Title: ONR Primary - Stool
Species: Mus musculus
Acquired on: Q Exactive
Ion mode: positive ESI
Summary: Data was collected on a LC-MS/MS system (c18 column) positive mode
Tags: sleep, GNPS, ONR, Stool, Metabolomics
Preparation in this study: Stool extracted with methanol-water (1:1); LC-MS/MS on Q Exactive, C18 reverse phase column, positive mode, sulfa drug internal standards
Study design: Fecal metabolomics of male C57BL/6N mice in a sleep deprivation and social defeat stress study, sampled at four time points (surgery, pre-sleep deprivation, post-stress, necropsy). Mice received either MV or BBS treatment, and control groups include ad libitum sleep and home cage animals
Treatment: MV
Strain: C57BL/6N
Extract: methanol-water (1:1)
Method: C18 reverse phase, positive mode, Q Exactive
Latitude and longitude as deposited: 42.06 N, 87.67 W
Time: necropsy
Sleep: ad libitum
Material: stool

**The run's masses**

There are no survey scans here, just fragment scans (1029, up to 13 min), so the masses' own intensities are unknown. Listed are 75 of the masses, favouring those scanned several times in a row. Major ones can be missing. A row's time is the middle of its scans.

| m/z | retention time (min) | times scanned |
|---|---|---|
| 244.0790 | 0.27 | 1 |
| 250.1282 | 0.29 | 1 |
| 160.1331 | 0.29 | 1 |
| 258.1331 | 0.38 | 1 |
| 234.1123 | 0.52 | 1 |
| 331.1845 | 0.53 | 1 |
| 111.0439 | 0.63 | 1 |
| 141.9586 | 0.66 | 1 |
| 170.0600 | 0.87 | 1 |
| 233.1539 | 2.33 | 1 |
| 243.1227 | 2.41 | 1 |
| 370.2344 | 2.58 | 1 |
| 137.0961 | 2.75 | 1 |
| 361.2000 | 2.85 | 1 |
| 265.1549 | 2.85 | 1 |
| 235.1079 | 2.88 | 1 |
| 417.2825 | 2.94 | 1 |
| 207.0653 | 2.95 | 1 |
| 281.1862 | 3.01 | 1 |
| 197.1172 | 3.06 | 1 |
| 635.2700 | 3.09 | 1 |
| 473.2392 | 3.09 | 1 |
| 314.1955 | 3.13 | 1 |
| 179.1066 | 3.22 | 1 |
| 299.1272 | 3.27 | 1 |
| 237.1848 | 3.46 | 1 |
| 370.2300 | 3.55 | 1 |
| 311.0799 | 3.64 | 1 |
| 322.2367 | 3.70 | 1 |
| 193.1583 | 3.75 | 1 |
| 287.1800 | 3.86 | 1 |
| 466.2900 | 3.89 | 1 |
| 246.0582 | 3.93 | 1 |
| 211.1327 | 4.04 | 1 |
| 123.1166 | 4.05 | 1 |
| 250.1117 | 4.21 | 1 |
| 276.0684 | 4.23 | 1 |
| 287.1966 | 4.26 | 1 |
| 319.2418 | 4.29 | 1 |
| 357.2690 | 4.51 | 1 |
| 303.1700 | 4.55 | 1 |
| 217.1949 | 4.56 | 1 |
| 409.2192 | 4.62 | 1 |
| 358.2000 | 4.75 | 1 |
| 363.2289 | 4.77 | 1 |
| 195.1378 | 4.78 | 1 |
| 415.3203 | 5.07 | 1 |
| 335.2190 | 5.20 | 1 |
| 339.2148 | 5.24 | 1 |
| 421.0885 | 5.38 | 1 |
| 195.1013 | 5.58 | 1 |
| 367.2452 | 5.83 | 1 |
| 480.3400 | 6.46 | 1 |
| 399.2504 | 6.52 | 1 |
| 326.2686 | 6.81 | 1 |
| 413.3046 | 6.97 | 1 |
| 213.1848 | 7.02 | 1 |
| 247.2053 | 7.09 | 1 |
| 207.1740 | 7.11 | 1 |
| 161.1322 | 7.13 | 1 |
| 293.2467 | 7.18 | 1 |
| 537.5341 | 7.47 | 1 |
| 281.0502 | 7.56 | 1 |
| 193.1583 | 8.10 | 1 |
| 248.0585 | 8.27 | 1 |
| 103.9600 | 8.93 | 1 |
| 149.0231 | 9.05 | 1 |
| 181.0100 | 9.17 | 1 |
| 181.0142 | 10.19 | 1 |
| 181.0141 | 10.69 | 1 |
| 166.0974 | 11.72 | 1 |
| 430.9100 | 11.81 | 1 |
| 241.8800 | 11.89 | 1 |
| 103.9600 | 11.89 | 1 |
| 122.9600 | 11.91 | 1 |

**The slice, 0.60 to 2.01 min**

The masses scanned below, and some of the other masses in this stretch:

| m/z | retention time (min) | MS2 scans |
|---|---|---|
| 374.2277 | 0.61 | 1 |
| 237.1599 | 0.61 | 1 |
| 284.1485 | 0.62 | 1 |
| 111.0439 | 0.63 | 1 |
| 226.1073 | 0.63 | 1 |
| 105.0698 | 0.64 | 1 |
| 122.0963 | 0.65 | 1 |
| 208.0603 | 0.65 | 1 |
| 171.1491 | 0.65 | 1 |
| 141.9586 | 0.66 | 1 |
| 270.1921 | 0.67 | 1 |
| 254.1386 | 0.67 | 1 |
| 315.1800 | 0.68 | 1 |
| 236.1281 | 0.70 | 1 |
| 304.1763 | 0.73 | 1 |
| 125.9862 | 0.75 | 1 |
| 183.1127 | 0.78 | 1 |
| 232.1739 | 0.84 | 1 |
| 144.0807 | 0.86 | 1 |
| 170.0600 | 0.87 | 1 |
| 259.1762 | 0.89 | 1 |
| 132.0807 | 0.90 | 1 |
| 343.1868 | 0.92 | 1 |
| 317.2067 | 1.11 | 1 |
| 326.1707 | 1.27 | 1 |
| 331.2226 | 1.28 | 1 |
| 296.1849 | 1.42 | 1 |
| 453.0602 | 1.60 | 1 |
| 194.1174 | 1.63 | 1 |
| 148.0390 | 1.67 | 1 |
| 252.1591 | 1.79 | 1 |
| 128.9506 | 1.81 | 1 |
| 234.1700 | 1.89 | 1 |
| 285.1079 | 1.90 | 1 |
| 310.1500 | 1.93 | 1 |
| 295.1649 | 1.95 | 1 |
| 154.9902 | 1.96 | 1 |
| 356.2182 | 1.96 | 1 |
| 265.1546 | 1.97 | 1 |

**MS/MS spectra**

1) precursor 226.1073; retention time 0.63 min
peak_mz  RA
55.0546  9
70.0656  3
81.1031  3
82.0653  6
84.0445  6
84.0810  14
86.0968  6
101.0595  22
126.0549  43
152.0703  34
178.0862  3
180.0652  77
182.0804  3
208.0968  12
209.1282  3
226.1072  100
Likely formula C11H15NO4 ([M+H]+, ion C11H16NO4+). Confidence 0.88.
Assigned peaks: 55.0546 C4H7+ | 70.0656 C4H8N+ | 82.0653 C5H8N+ | 84.0445 C4H6NO+ | 84.0810 C5H10N+ | 86.0968 C5H12N+ | 101.0595 C5H9O2+ | 126.0549 C6H8NO2+ | 152.0703 C8H10NO2+ | 178.0862 C10H12NO2+ | 180.0652 C9H10NO3+ | 182.0804 C9H12NO3+ | 208.0968 C11H14NO3+ | 226.1072 C11H16NO4+ precursor

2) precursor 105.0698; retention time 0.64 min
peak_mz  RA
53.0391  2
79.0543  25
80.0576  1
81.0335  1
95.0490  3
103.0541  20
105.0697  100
The ion is C8H9+. Possibly formed in the source. Confidence 1.00.
Assigned peaks: 53.0391 C4H5+ | 79.0543 C6H7+ | 105.0697 C8H9+ precursor

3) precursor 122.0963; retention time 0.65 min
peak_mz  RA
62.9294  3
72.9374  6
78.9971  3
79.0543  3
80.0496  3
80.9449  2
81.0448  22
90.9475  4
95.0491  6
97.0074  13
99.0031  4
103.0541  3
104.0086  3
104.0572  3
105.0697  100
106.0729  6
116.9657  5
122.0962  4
The ion is C8H12N+. Confidence 1.00. Likely class: Benzene and substituted derivatives. Possibly formed in the source.
Assigned peaks: 105.0697 C8H9+ | 122.0962 C8H12N+ precursor

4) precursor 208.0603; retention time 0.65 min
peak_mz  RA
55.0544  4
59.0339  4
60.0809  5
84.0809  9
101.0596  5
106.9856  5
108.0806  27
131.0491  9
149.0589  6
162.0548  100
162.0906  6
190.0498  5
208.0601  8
Likely formula C10H9NO4 ([M+H]+, ion C10H10NO4+). Confidence 0.92.
Assigned peaks: 108.0806 C7H10N+ | 131.0491 C9H7O+ | 149.0589 C9H9O2+ | 162.0548 C9H8NO2+ | 190.0498 C10H8NO3+ | 208.0601 C10H10NO4+ precursor

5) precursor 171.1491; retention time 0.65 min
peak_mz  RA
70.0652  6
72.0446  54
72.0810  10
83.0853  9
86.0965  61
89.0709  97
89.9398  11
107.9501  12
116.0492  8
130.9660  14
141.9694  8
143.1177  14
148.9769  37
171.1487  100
Likely formula C9H18N2O ([M+H]+, ion C9H19N2O+). Confidence 0.95.
Assigned peaks: 70.0652 C4H8N+ | 72.0446 C3H6NO+ | 72.0810 C4H10N+ | 83.0853 C6H11+ | 86.0965 C5H12N+ | 89.0709 C3H9N2O+ | 143.1177 C7H15N2O+ | 171.1487 C9H19N2O+ precursor

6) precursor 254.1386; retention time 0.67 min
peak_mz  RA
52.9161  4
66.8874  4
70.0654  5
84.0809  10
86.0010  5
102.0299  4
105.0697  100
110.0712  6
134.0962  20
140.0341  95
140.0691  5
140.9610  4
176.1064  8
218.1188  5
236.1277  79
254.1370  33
Likely formula C13H19NO4 ([M+H]+, ion C13H20NO4+). Confidence 0.91.
Assigned peaks: 70.0654 C4H8N+ | 84.0809 C5H10N+ | 105.0697 C8H9+ | 134.0962 C9H12N+ | 140.0341 C6H6NO3+ | 176.1064 C11H14NO+ | 236.1277 C13H18NO3+ | 254.1370 C13H20NO4+ precursor

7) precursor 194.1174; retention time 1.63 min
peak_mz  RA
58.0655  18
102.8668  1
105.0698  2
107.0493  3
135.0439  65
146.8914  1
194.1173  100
Likely formula C11H16NO2 ([M]+, ion C11H16NO2+). Confidence 0.88.
Assigned peaks: 58.0655 C3H8N+ | 107.0493 C7H7O+ | 135.0439 C8H7O2+ | 194.1173 C11H16NO2+ precursor
Structure candidates for C11H16NO2 [M]+, most likely first: (4-carboxyphenyl)methyl-trimethylazanium, C[N+](C)(C)Cc1ccc(C(=O)O)cc1 (50%) | (3-carboxyphenyl)methyl-trimethylazanium, C[N+](C)(C)Cc1cccc(C(=O)O)c1 (6%) | something else (44%)

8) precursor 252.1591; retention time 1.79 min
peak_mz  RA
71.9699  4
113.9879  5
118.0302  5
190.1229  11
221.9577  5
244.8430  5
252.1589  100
Likely formula C14H21NO3 ([M+H]+, ion C14H22NO3+).

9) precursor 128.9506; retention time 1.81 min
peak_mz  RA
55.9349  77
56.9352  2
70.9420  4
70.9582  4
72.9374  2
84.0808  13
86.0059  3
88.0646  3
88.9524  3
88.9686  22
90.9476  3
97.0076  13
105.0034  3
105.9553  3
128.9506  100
Reads as inorganic or metal-containing ion. Confidence 0.80.

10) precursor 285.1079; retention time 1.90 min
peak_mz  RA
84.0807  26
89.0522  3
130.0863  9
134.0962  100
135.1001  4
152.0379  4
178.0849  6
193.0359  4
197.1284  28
Ranked ion formulas (unconfirmed): C12H17N2O6+ 0.60. Top candidate: [M+H]+ of C12H16N2O6. If C12H17N2O6+: peaks explained: 197.1284 C10H17N2O2+, 134.0962 C9H12N+, 130.0863 C6H12NO2+, 84.0807 C5H10N+. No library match.

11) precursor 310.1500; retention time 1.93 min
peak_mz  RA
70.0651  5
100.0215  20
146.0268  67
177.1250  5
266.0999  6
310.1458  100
Low-mass fragments fit 70.0651 C4H8N+. Ranked ion formulas (unconfirmed): C13H28NO3S2+ 0.12. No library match.

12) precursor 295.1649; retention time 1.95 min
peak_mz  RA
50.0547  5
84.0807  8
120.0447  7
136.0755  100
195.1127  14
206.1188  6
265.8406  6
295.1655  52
Likely formula C15H22N2O4 ([M+H]+, ion C15H23N2O4+). Confidence 0.71. Likely class: Carboxylic acids and derivatives.
Assigned peaks: 84.0807 C5H10N+ | 120.0447 C7H6NO+ | 136.0755 C8H10NO+ | 195.1127 C10H15N2O2+ | 295.1655 C15H23N2O4+ precursor
Structure candidates for C15H22N2O4 [M+H]+, most likely first: 2-(6-aminohexanoylamino)-3-(4-hydroxyphenyl)propanoic acid, NCCCCCC(=O)NC(Cc1ccc(O)cc1)C(=O)O (12%) | something else (88%)

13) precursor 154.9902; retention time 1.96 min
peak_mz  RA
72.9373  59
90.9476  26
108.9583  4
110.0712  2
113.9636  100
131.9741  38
Reads as inorganic or metal-containing ion. Confidence 0.80.

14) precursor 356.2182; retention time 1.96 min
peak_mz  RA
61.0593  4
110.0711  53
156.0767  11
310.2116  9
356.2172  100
Best ion formula, uncertain: C17H30N3O5+. Confidence 0.87. Likely class: Carboxylic acids and derivatives. This scan alone may not settle the call.
Assigned peaks: 110.0711 C5H8N3+ | 156.0767 C6H10N3O2+ | 310.2116 C16H28N3O3+ | 356.2172 C17H30N3O5+ precursor

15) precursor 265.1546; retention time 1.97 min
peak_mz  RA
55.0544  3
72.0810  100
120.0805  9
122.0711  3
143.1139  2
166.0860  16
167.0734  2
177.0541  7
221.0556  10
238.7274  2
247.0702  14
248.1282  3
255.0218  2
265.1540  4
Tentatively Valylphenylalanine, CC(C)C(N)C(=O)NC(Cc1ccccc1)C(=O)O or a related isomer (C14H20N2O3, [M+H]+). Confidence 0.51. Likely class: Carboxylic acids and derivatives.
Assigned peaks: 72.0810 C4H10N+ | 120.0805 C8H10N+ | 166.0860 C9H12NO2+ | 177.0541 C10H9O3+ | 265.1540 C14H21N2O3+ precursor

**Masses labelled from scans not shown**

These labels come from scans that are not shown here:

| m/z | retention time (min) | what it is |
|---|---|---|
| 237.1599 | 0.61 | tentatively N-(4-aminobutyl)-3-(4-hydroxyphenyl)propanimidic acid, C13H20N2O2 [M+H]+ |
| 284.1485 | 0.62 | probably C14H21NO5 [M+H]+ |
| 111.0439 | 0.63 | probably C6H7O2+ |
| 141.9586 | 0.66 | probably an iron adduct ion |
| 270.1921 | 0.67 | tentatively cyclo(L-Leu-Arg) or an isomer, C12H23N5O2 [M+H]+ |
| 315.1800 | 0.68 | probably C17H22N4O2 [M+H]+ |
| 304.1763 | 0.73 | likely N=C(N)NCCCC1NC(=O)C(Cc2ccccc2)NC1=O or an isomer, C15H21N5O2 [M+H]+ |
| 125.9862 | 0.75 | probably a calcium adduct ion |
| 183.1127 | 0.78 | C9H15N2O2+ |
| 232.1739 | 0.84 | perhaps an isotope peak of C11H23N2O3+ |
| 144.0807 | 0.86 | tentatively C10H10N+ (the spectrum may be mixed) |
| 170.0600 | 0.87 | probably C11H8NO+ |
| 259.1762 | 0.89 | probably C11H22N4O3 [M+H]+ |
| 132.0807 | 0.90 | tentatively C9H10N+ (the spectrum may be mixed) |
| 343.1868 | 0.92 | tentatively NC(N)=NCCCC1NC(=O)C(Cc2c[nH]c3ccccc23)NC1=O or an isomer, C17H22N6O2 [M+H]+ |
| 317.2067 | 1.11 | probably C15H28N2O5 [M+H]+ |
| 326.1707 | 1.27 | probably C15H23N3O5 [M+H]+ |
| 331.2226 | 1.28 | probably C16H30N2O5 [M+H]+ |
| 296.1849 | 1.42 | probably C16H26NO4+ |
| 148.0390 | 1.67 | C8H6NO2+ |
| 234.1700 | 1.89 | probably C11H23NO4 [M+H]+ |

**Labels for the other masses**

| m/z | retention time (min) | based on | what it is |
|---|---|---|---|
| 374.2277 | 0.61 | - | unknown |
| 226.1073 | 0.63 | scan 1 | probably C11H15NO4 [M+H]+ |
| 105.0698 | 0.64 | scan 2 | C8H9+ |
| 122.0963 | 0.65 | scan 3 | C8H12N+ |
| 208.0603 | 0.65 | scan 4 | probably C10H9NO4 [M+H]+ |
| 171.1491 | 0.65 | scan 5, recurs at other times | probably C9H18N2O [M+H]+ (perhaps background, or a peak's tail) |
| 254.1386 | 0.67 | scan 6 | probably C13H19NO4 [M+H]+ |
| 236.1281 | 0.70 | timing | probably [M+H-H2O]+ of the molecule that gives 254.1386 (C13H19NO4) |
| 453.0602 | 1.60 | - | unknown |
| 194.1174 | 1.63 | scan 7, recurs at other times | probably C11H16NO2 [M]+ (perhaps background, or a peak's tail) |
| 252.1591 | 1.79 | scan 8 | probably C14H21NO3 [M+H]+ |
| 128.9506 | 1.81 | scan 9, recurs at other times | probably an inorganic or metal-containing ion (perhaps background, or a peak's tail) |
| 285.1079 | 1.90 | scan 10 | unknown |
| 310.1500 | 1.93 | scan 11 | unknown |
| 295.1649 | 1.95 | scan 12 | probably C15H22N2O4 [M+H]+ |
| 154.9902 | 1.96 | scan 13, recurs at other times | probably an inorganic or metal-containing ion (perhaps background, or a peak's tail) |
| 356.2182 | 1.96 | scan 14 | tentatively C17H30N3O5+ |
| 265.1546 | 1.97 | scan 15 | tentatively Valylphenylalanine or an isomer, C14H20N2O3 [M+H]+ |

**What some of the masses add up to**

- At 0.67 min, 2 masses probably come from one molecule, C13H19NO4: 254.1386 [M+H]+ and 236.1281 [M+H-H2O]+.